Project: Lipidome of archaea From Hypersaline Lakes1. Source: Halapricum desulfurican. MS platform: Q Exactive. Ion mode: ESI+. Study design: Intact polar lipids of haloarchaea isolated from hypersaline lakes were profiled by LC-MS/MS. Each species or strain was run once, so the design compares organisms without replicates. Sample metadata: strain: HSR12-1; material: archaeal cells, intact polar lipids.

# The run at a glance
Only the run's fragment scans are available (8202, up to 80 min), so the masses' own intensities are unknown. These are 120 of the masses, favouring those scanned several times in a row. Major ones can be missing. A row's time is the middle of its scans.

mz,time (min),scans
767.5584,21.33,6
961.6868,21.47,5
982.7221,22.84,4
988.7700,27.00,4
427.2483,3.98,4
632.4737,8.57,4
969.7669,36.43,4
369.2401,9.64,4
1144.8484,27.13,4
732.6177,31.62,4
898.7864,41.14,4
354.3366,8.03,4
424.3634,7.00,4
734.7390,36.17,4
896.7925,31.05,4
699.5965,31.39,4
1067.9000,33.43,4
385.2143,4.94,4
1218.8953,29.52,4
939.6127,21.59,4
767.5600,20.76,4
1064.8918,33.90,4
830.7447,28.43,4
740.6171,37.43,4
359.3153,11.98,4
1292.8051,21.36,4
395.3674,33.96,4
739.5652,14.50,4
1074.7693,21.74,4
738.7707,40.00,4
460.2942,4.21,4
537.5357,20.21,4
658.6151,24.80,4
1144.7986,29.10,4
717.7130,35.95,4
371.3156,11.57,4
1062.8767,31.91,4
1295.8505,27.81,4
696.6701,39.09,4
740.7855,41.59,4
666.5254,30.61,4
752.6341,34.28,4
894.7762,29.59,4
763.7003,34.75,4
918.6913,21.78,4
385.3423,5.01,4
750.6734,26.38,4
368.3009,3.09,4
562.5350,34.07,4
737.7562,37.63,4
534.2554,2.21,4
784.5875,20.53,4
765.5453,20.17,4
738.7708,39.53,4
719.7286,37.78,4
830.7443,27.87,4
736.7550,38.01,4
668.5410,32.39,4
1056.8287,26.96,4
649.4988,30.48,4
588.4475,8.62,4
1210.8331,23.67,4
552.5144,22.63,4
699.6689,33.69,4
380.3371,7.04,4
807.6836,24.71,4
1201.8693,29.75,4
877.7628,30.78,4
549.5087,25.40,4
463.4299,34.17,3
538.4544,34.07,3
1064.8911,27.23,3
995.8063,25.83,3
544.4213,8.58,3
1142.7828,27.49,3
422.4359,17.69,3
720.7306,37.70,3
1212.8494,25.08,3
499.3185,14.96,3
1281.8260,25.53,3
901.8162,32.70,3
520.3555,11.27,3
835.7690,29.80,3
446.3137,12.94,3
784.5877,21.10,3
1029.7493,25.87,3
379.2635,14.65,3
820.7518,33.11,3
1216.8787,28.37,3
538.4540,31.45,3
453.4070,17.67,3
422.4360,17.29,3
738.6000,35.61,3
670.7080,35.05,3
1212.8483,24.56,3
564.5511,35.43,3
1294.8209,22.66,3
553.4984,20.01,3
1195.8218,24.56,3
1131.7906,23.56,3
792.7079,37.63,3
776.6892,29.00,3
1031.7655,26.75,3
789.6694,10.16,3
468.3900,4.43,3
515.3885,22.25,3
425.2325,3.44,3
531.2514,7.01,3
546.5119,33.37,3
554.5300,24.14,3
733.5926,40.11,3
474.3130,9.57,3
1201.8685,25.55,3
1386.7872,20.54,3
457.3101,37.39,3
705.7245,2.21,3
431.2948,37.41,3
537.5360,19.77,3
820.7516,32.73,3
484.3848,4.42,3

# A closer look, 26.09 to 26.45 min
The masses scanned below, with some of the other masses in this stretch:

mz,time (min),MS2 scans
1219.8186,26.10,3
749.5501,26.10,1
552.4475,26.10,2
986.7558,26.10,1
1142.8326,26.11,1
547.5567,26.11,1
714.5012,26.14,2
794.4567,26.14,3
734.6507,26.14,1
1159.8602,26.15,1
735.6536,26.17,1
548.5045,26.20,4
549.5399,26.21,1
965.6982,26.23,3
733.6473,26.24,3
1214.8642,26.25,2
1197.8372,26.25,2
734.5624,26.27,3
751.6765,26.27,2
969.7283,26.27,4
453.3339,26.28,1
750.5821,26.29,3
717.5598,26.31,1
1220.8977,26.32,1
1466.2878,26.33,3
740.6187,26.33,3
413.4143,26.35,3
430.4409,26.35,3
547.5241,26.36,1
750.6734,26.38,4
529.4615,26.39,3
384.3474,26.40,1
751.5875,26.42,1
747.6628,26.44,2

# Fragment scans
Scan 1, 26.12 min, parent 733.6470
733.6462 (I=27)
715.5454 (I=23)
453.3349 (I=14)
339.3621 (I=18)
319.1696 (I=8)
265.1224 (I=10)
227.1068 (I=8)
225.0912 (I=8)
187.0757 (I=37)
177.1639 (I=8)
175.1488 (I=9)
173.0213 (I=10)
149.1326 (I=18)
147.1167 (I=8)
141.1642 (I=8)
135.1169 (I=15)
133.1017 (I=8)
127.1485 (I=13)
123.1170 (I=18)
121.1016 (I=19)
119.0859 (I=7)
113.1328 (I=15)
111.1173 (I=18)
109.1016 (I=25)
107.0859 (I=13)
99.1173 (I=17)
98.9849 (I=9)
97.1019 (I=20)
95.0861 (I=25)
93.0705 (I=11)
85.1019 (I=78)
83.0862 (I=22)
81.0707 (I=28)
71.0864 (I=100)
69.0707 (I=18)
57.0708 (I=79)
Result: Likely formula C43H89O6P ([M+H]+, ion C43H90O6P+).
Possible structures for C43H89O6P [M+H]+ (probability): 2,3-bis-O-phytanyl-glycerol 1-phosphate, CC(C)CCCC(C)CCCC(C)CCCC(C)CCOCC(COP(=O)(O)O)OCCC(C)CCCC(C)CCCC(C)CCCC(C)C 30%; other 70%
Peaks: 57.0708 C4H9+; 69.0707 C5H9+; 71.0864 C5H11+; 81.0707 C6H9+; 83.0862 C6H11+; 85.1019 C6H13+; 93.0705 C7H9+; 95.0861 C7H11+; 97.1019 C7H13+; 98.9849 H4O4P+; 99.1173 C7H15+; 107.0859 C8H11+; 109.1016 C8H13+; 111.1173 C8H15+; 113.1328 C8H17+; 119.0859 C9H11+; 121.1016 C9H13+; 123.1170 C9H15+; 127.1485 C9H19+; 133.1017 C10H13+; 135.1169 C10H15+; 141.1642 C10H21+; 147.1167 C11H15+; 149.1326 C11H17+; 173.0213 C3H10O6P+; 175.1488 C13H19+; 177.1639 C13H21+; 453.3349 C23H50O6P+; 733.6462 C43H90O6P+ (precursor)

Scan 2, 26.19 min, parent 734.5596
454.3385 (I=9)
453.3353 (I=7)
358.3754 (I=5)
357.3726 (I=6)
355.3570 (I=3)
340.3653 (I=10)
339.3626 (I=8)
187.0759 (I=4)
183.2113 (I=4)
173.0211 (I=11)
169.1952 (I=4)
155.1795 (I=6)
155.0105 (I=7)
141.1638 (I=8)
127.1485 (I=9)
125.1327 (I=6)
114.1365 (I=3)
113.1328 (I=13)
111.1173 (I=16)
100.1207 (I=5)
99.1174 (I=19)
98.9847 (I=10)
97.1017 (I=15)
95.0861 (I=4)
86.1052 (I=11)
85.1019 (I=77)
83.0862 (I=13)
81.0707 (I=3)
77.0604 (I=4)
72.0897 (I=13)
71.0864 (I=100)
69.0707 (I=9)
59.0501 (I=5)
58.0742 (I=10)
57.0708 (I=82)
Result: Best ion formula, uncertain: C51H73O3+. The selected precursor is its M+1 isotope peak.

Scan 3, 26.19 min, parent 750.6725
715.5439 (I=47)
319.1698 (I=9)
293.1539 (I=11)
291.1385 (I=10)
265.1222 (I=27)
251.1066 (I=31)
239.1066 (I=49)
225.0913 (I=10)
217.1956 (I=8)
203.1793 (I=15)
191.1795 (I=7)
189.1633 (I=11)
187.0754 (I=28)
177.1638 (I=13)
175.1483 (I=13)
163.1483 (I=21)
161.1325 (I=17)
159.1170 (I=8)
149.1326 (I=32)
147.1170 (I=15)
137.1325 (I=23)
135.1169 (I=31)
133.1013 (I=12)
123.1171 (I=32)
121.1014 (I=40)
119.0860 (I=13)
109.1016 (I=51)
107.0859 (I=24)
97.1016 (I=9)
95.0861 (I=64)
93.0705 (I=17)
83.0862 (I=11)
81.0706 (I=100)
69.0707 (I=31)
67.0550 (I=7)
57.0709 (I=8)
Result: Fragments with one fitting formula: 133.1013 C10H13+, 123.1171 C9H15+, 121.1014 C9H13+, 119.0860 C9H11+, 109.1016 C8H13+, 107.0859 C8H11+, 97.1016 C7H13+, 95.0861 C7H11+, 93.0705 C7H9+, 83.0862 C6H11+, 81.0706 C6H9+, 69.0707 C5H9+, 67.0550 C5H7+. Formula candidates: C45H88N3O5+, score 0.39. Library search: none.

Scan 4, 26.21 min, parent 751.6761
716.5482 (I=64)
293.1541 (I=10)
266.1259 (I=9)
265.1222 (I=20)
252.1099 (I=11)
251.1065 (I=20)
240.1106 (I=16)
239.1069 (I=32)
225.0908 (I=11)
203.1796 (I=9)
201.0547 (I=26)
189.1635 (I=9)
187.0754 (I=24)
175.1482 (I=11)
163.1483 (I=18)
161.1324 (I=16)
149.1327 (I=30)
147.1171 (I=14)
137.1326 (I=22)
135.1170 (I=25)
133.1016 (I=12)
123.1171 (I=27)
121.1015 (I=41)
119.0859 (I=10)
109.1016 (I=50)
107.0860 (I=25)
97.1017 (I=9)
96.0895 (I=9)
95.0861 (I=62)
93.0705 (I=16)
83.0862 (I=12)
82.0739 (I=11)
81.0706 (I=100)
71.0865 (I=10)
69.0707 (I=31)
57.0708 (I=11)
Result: Fragments with one fitting formula: 147.1171 C11H15+, 135.1170 C10H15+, 133.1016 C10H13+, 123.1171 C9H15+, 121.1015 C9H13+, 119.0859 C9H11+, 109.1016 C8H13+, 107.0860 C8H11+, 97.1017 C7H13+, 95.0861 C7H11+, 93.0705 C7H9+, 83.0862 C6H11+, 81.0706 C6H9+. No confident formula. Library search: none.

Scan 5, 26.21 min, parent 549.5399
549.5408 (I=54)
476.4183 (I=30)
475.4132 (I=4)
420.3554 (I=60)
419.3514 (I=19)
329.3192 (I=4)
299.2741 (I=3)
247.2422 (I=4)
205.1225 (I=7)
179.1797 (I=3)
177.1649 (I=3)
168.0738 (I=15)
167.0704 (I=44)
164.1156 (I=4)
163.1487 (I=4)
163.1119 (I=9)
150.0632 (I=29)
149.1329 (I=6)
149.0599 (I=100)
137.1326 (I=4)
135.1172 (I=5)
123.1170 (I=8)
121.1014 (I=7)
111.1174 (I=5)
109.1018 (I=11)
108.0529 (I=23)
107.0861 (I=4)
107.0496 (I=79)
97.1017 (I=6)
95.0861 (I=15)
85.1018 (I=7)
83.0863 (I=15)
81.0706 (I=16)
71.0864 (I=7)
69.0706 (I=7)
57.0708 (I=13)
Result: Fragments with one fitting formula: 149.1329 C11H17+, 123.1170 C9H15+, 121.1014 C9H13+, 111.1174 C8H15+, 109.1018 C8H13+, 107.0496 C7H7O+, 97.1017 C7H13+, 95.0861 C7H11+, 85.1018 C6H13+, 83.0863 C6H11+, 81.0706 C6H9+, 69.0706 C5H9+. No confident formula. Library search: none.

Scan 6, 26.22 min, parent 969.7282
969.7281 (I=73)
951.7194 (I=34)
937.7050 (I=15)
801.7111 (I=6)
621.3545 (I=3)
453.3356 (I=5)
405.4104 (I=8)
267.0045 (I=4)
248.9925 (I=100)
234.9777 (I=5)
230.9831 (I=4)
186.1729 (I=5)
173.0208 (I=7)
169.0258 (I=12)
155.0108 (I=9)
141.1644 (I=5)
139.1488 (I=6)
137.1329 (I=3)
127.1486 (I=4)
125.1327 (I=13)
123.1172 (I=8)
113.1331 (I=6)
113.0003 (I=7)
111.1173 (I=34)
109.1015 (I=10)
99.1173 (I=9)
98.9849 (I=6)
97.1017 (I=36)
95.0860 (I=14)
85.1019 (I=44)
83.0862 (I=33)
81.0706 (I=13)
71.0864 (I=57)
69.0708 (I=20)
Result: Losses from the precursor: H2O to 951.7194, CH4O to 937.7050. Fragments with one fitting formula: 139.1488 C10H19+, 125.1327 C9H17+, 123.1172 C9H15+, 113.1331 C8H17+, 111.1173 C8H15+, 109.1015 C8H13+, 99.1173 C7H15+, 97.1017 C7H13+, 95.0860 C7H11+, 85.1019 C6H13+, 83.0862 C6H11+, 81.0706 C6H9+, 71.0864 C5H11+. No confident formula. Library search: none.

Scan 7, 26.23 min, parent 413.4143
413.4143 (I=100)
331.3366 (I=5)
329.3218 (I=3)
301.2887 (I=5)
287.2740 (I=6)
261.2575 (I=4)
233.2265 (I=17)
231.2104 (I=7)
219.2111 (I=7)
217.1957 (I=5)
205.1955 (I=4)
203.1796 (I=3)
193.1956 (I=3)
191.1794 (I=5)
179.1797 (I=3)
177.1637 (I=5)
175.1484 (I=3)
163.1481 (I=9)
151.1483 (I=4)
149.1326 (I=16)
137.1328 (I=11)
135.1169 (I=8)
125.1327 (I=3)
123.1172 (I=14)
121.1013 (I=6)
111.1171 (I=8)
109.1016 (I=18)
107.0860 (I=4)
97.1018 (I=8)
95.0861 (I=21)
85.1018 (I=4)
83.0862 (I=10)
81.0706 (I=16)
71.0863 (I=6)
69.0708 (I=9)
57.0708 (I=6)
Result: Best ion formula, uncertain: C30H53+.
Peaks: 57.0708 C4H9+; 69.0708 C5H9+; 71.0863 C5H11+; 81.0706 C6H9+; 83.0862 C6H11+; 85.1018 C6H13+; 95.0861 C7H11+; 97.1018 C7H13+; 107.0860 C8H11+; 109.1016 C8H13+; 111.1171 C8H15+; 121.1013 C9H13+; 123.1172 C9H15+; 125.1327 C9H17+; 135.1169 C10H15+; 137.1328 C10H17+; 149.1326 C11H17+; 151.1483 C11H19+; 163.1481 C12H19+; 175.1484 C13H19+; 177.1637 C13H21+; 179.1797 C13H23+; 191.1794 C14H23+; 193.1956 C14H25+; 203.1796 C15H23+; 205.1955 C15H25+; 217.1957 C16H25+; 219.2111 C16H27+; 233.2265 C17H29+; 287.2740 C21H35+; 329.3218 C24H41+ loss of C6H12; 331.3366 C24H43+ loss of C6H10; 413.4143 C30H53+ (precursor)

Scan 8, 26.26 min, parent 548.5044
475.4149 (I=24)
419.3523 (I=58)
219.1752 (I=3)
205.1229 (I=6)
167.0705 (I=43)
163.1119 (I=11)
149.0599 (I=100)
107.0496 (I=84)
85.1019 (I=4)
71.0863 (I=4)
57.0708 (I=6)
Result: [M+NH4]+ of C35H62O3; probably Irganox 1076, CCCCCCCCCCCCCCCCCCOC(=O)CCc1cc(C(C)(C)C)c(O)c(C(C)(C)C)c1 or a near isomer. Likely class: Fatty Acyls.
Peaks: 57.0708 C4H9+; 71.0863 C5H11+; 107.0496 C7H7O+; 149.0599 C9H9O2+; 163.1119 C11H15O+; 167.0705 C9H11O3+; 205.1229 C13H17O2+

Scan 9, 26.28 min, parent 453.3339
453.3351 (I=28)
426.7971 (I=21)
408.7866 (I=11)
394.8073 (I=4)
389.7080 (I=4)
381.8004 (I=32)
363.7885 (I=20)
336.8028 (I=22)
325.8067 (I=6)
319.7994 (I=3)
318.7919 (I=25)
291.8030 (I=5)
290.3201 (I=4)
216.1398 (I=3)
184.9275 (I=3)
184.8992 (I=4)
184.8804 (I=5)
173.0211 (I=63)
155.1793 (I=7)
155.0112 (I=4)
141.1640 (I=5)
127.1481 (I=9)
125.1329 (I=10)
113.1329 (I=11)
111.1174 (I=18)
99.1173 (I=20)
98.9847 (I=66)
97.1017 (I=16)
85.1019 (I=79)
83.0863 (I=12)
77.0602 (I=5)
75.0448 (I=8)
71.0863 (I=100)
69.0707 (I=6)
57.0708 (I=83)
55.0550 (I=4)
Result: Fragments with one fitting formula: 125.1329 C9H17+, 113.1329 C8H17+, 111.1174 C8H15+, 99.1173 C7H15+, 97.1017 C7H13+, 85.1019 C6H13+, 83.0863 C6H11+, 75.0448 C3H7O2+, 71.0863 C5H11+, 69.0707 C5H9+. No confident formula. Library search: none.

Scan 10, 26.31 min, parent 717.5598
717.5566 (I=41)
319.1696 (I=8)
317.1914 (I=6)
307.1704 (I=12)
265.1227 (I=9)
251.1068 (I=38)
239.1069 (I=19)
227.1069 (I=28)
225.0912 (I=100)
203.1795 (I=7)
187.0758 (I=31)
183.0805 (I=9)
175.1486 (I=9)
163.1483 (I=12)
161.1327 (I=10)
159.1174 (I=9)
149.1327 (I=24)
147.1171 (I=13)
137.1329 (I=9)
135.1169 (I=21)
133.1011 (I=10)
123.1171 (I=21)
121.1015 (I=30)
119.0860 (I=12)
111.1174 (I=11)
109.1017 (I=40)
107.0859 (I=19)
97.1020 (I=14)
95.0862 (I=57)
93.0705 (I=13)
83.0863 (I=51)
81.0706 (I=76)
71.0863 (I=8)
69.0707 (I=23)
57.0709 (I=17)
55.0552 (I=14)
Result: Ion formula C51H73O2+; adduct and structure open. Likely class: Prenol lipids.
Peaks: 55.0552 C4H7+; 57.0709 C4H9+; 69.0707 C5H9+; 71.0863 C5H11+; 81.0706 C6H9+; 83.0863 C6H11+; 93.0705 C7H9+; 95.0862 C7H11+; 97.1020 C7H13+; 107.0859 C8H11+; 109.1017 C8H13+; 111.1174 C8H15+; 119.0860 C9H11+; 121.1015 C9H13+; 123.1171 C9H15+; 133.1011 C10H13+; 135.1169 C10H15+; 137.1329 C10H17+; 147.1171 C11H15+; 149.1327 C11H17+; 159.1174 C12H15+; 161.1327 C12H17+; 163.1483 C12H19+; 175.1486 C13H19+; 183.0805 C13H11O+; 187.0758 C12H11O2+; 203.1795 C15H23+; 225.0912 C15H13O2+; 227.1069 C15H15O2+; 239.1069 C16H15O2+; 265.1227 C18H17O2+; 307.1704 C21H23O2+; 317.1914 C23H25O+; 717.5566 C51H73O2+ (precursor)

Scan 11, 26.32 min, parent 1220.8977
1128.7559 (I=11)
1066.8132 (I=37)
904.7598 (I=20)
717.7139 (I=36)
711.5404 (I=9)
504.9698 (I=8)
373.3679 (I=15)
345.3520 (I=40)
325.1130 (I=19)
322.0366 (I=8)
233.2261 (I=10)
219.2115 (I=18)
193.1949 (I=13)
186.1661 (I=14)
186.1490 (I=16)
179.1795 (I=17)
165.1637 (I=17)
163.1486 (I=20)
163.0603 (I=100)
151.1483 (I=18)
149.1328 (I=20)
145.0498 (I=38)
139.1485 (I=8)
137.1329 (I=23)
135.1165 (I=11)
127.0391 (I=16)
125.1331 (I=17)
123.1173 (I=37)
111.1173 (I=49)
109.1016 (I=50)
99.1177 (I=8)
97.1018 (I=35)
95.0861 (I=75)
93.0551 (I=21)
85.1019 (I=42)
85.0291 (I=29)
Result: Fragments with one fitting formula: 163.1486 C12H19+, 149.1328 C11H17+, 139.1485 C10H19+, 137.1329 C10H17+, 125.1331 C9H17+, 123.1173 C9H15+, 111.1173 C8H15+, 109.1016 C8H13+, 99.1177 C7H15+, 97.1018 C7H13+, 95.0861 C7H11+, 93.0551 C3H9O3+, 85.1019 C6H13+, 85.0291 C4H5O2+. No confident formula. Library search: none.

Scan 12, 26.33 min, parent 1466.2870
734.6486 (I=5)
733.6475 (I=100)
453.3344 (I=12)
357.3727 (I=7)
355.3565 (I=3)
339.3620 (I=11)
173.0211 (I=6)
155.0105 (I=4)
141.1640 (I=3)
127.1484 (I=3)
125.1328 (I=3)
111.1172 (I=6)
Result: Best ion formula, uncertain: C86H179O12P2+. Another ion of the same compound would help confirm this. Some main peaks are unassigned, so the spectrum may be mixed.

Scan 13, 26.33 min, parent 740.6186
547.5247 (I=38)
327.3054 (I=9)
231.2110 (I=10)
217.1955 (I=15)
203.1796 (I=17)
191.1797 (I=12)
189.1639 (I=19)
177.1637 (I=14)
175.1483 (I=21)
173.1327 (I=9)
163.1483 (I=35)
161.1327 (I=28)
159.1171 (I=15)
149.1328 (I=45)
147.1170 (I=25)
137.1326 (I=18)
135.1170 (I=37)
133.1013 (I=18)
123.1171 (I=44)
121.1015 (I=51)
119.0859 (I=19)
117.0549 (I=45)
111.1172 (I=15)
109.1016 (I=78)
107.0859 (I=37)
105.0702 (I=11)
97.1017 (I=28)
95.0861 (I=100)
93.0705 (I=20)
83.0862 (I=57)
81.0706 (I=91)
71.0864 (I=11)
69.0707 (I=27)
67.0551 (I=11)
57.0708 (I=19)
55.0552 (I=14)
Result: Fragments with one fitting formula: 149.1328 C11H17+, 135.1170 C10H15+, 133.1013 C10H13+, 123.1171 C9H15+, 121.1015 C9H13+, 119.0859 C9H11+, 117.0549 C5H9O3+, 111.1172 C8H15+, 109.1016 C8H13+, 107.0859 C8H11+, 105.0702 C8H9+, 97.1017 C7H13+, 95.0861 C7H11+, 93.0705 C7H9+, 83.0862 C6H11+, 81.0706 C6H9+. No confident formula. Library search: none.

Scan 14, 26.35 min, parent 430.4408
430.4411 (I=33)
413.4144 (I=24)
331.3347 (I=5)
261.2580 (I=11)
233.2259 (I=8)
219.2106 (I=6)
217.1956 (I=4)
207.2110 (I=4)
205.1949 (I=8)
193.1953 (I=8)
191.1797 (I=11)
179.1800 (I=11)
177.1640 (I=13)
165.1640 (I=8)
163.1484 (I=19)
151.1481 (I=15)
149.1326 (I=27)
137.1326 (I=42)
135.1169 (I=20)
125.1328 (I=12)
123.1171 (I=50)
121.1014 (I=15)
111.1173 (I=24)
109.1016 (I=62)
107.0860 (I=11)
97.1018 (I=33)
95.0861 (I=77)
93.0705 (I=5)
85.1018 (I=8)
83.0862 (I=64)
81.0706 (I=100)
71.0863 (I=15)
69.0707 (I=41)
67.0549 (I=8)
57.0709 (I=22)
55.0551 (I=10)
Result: Ion formula C30H56N+; adduct and structure open.
Peaks: 55.0551 C4H7+; 57.0709 C4H9+; 67.0549 C5H7+; 69.0707 C5H9+; 71.0863 C5H11+; 81.0706 C6H9+; 83.0862 C6H11+; 85.1018 C6H13+; 93.0705 C7H9+; 95.0861 C7H11+; 97.1018 C7H13+; 107.0860 C8H11+; 109.1016 C8H13+; 111.1173 C8H15+; 121.1014 C9H13+; 123.1171 C9H15+; 125.1328 C9H17+; 135.1169 C10H15+; 137.1326 C10H17+; 149.1326 C11H17+; 151.1481 C11H19+; 163.1484 C12H19+; 165.1640 C12H21+; 177.1640 C13H21+; 179.1800 C13H23+; 191.1797 C14H23+; 193.1953 C14H25+; 207.2110 C15H27+; 217.1956 C16H25+; 261.2580 C19H33+; 430.4411 C30H56N+ (precursor)

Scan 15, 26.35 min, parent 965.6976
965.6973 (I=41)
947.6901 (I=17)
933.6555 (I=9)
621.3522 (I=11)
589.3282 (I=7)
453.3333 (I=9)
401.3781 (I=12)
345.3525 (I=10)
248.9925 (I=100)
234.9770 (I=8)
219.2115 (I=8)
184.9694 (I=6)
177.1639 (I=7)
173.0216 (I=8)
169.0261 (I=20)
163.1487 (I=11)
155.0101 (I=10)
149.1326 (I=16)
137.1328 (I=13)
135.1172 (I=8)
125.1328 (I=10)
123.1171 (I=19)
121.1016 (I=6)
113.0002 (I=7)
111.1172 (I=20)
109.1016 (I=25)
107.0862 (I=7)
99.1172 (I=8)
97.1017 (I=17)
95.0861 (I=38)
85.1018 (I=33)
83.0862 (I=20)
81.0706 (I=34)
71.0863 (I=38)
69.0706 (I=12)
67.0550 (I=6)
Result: Losses from the precursor: H2O to 947.6901. Fragments with one fitting formula: 163.1487 C12H19+, 137.1328 C10H17+, 135.1172 C10H15+, 125.1328 C9H17+, 123.1171 C9H15+, 121.1016 C9H13+, 111.1172 C8H15+, 109.1016 C8H13+, 107.0862 C8H11+, 99.1172 C7H15+, 97.1017 C7H13+, 95.0861 C7H11+, 85.1018 C6H13+, 83.0862 C6H11+, 81.0706 C6H9+, 71.0863 C5H11+, 69.0706 C5H9+, 67.0550 C5H7+. No confident formula. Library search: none.

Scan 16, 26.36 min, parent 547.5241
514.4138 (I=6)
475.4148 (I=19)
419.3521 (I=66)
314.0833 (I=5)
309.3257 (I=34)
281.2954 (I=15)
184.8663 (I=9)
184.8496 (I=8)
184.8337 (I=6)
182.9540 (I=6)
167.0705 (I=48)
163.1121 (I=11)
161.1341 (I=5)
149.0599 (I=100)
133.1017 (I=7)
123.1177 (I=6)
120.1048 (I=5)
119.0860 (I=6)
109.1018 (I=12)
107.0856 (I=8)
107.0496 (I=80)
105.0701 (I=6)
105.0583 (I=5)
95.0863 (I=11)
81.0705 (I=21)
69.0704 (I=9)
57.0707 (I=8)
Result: Fragments with one fitting formula: 163.1121 C11H15O+, 133.1017 C10H13+, 123.1177 C9H15+, 119.0860 C9H11+, 109.1018 C8H13+, 107.0856 C8H11+, 107.0496 C7H7O+, 105.0701 C8H9+, 95.0863 C7H11+, 81.0705 C6H9+, 69.0704 C5H9+. No confident formula. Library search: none.

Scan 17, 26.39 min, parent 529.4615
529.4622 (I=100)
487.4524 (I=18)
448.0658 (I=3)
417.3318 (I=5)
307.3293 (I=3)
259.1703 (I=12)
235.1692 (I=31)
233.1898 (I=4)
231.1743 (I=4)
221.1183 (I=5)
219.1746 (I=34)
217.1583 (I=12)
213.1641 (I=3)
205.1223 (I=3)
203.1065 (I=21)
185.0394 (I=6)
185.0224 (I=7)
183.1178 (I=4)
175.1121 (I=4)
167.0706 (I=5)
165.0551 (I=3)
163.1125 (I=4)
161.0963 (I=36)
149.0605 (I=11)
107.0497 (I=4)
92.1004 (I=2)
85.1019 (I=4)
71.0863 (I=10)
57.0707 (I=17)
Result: Best ion formula, uncertain: C35H61O3+.
Peaks: 57.0707 C4H9+; 71.0863 C5H11+; 85.1019 C6H13+; 107.0497 C7H7O+; 149.0605 C9H9O2+; 161.0963 C11H13O+; 163.1125 C11H15O+; 165.0551 C9H9O3+; 167.0706 C9H11O3+; 175.1121 C12H15O+; 183.1178 C14H15+; 213.1641 C16H21+; 219.1746 C15H23O+; 221.1183 C13H17O3+; 259.1703 C17H23O2+; 487.4524 C33H59O2+ loss of C2H2O; 529.4622 C35H61O3+ (precursor)

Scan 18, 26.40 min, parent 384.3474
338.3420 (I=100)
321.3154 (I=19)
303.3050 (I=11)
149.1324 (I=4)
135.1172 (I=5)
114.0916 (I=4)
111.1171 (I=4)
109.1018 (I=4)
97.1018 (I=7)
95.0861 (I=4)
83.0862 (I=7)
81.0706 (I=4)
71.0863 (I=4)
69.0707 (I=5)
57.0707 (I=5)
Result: Ion formula C23H46NO3+; adduct and structure open.

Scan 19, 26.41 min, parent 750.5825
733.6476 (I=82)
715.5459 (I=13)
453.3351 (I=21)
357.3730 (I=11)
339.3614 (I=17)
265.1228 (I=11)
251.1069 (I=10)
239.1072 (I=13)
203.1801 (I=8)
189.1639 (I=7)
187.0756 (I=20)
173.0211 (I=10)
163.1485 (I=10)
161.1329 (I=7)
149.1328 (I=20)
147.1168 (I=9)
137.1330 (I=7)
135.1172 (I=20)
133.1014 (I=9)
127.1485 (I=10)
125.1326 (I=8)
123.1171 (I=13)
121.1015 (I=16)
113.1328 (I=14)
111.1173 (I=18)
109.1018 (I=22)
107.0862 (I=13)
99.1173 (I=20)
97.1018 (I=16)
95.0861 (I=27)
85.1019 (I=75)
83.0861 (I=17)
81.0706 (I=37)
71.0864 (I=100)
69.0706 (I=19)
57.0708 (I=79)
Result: Likely formula C51H72O3 ([M+NH4]+, ion C51H76NO3+). Likely class: Prenol lipids. This scan alone may not settle the call.
Peaks: 57.0708 C4H9+; 69.0706 C5H9+; 71.0864 C5H11+; 81.0706 C6H9+; 83.0861 C6H11+; 85.1019 C6H13+; 95.0861 C7H11+; 97.1018 C7H13+; 99.1173 C7H15+; 107.0862 C8H11+; 109.1018 C8H13+; 111.1173 C8H15+; 113.1328 C8H17+; 121.1015 C9H13+; 123.1171 C9H15+; 125.1326 C9H17+; 127.1485 C9H19+; 133.1014 C10H13+; 135.1172 C10H15+; 137.1330 C10H17+; 147.1168 C11H15+; 149.1328 C11H17+; 161.1329 C12H17+; 163.1485 C12H19+; 187.0756 C12H11O2+; 189.1639 C14H21+; 203.1801 C15H23+; 239.1072 C16H15O2+; 251.1069 C17H15O2+; 265.1228 C18H17O2+

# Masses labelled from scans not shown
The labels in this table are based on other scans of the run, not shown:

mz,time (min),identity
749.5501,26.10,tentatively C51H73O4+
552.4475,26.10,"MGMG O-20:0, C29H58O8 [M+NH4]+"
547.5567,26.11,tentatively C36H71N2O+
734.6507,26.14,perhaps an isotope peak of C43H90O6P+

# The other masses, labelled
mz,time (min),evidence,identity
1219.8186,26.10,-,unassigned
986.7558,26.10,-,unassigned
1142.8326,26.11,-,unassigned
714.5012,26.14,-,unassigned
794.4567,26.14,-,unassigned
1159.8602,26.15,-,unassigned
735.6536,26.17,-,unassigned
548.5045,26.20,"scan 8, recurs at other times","likely Irganox 1076 or an isomer, C35H62O3 [M+NH4]+, usually a lab contaminant (perhaps background, or a peak's tail)"
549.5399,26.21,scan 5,unassigned
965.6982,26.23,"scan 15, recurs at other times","unassigned (perhaps background, or a peak's tail)"
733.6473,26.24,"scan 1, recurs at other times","probably C43H89O6P [M+H]+ (perhaps background, or a peak's tail)"
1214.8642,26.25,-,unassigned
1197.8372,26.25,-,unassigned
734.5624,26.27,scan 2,perhaps an isotope peak of C51H73O3+
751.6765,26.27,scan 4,unassigned
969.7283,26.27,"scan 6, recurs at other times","unassigned (perhaps background, or a peak's tail)"
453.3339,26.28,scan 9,unassigned
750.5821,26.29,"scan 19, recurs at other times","probably C51H72O3 [M+NH4]+ (perhaps background, or a peak's tail)"
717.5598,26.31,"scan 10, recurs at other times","C51H73O2+ (perhaps background, or a peak's tail)"
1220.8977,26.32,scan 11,unassigned
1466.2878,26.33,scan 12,tentatively C86H179O12P2+ (the spectrum may be mixed)
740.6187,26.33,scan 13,unassigned
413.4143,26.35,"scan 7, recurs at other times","tentatively C30H53+ (perhaps background, or a peak's tail)"
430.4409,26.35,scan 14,C30H56N+
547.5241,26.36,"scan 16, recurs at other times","unassigned (perhaps background, or a peak's tail)"
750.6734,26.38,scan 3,unassigned
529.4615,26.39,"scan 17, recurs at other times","tentatively C35H61O3+ (perhaps background, or a peak's tail)"
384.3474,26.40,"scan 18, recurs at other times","probably C23H46NO3+ (perhaps background, or a peak's tail)"
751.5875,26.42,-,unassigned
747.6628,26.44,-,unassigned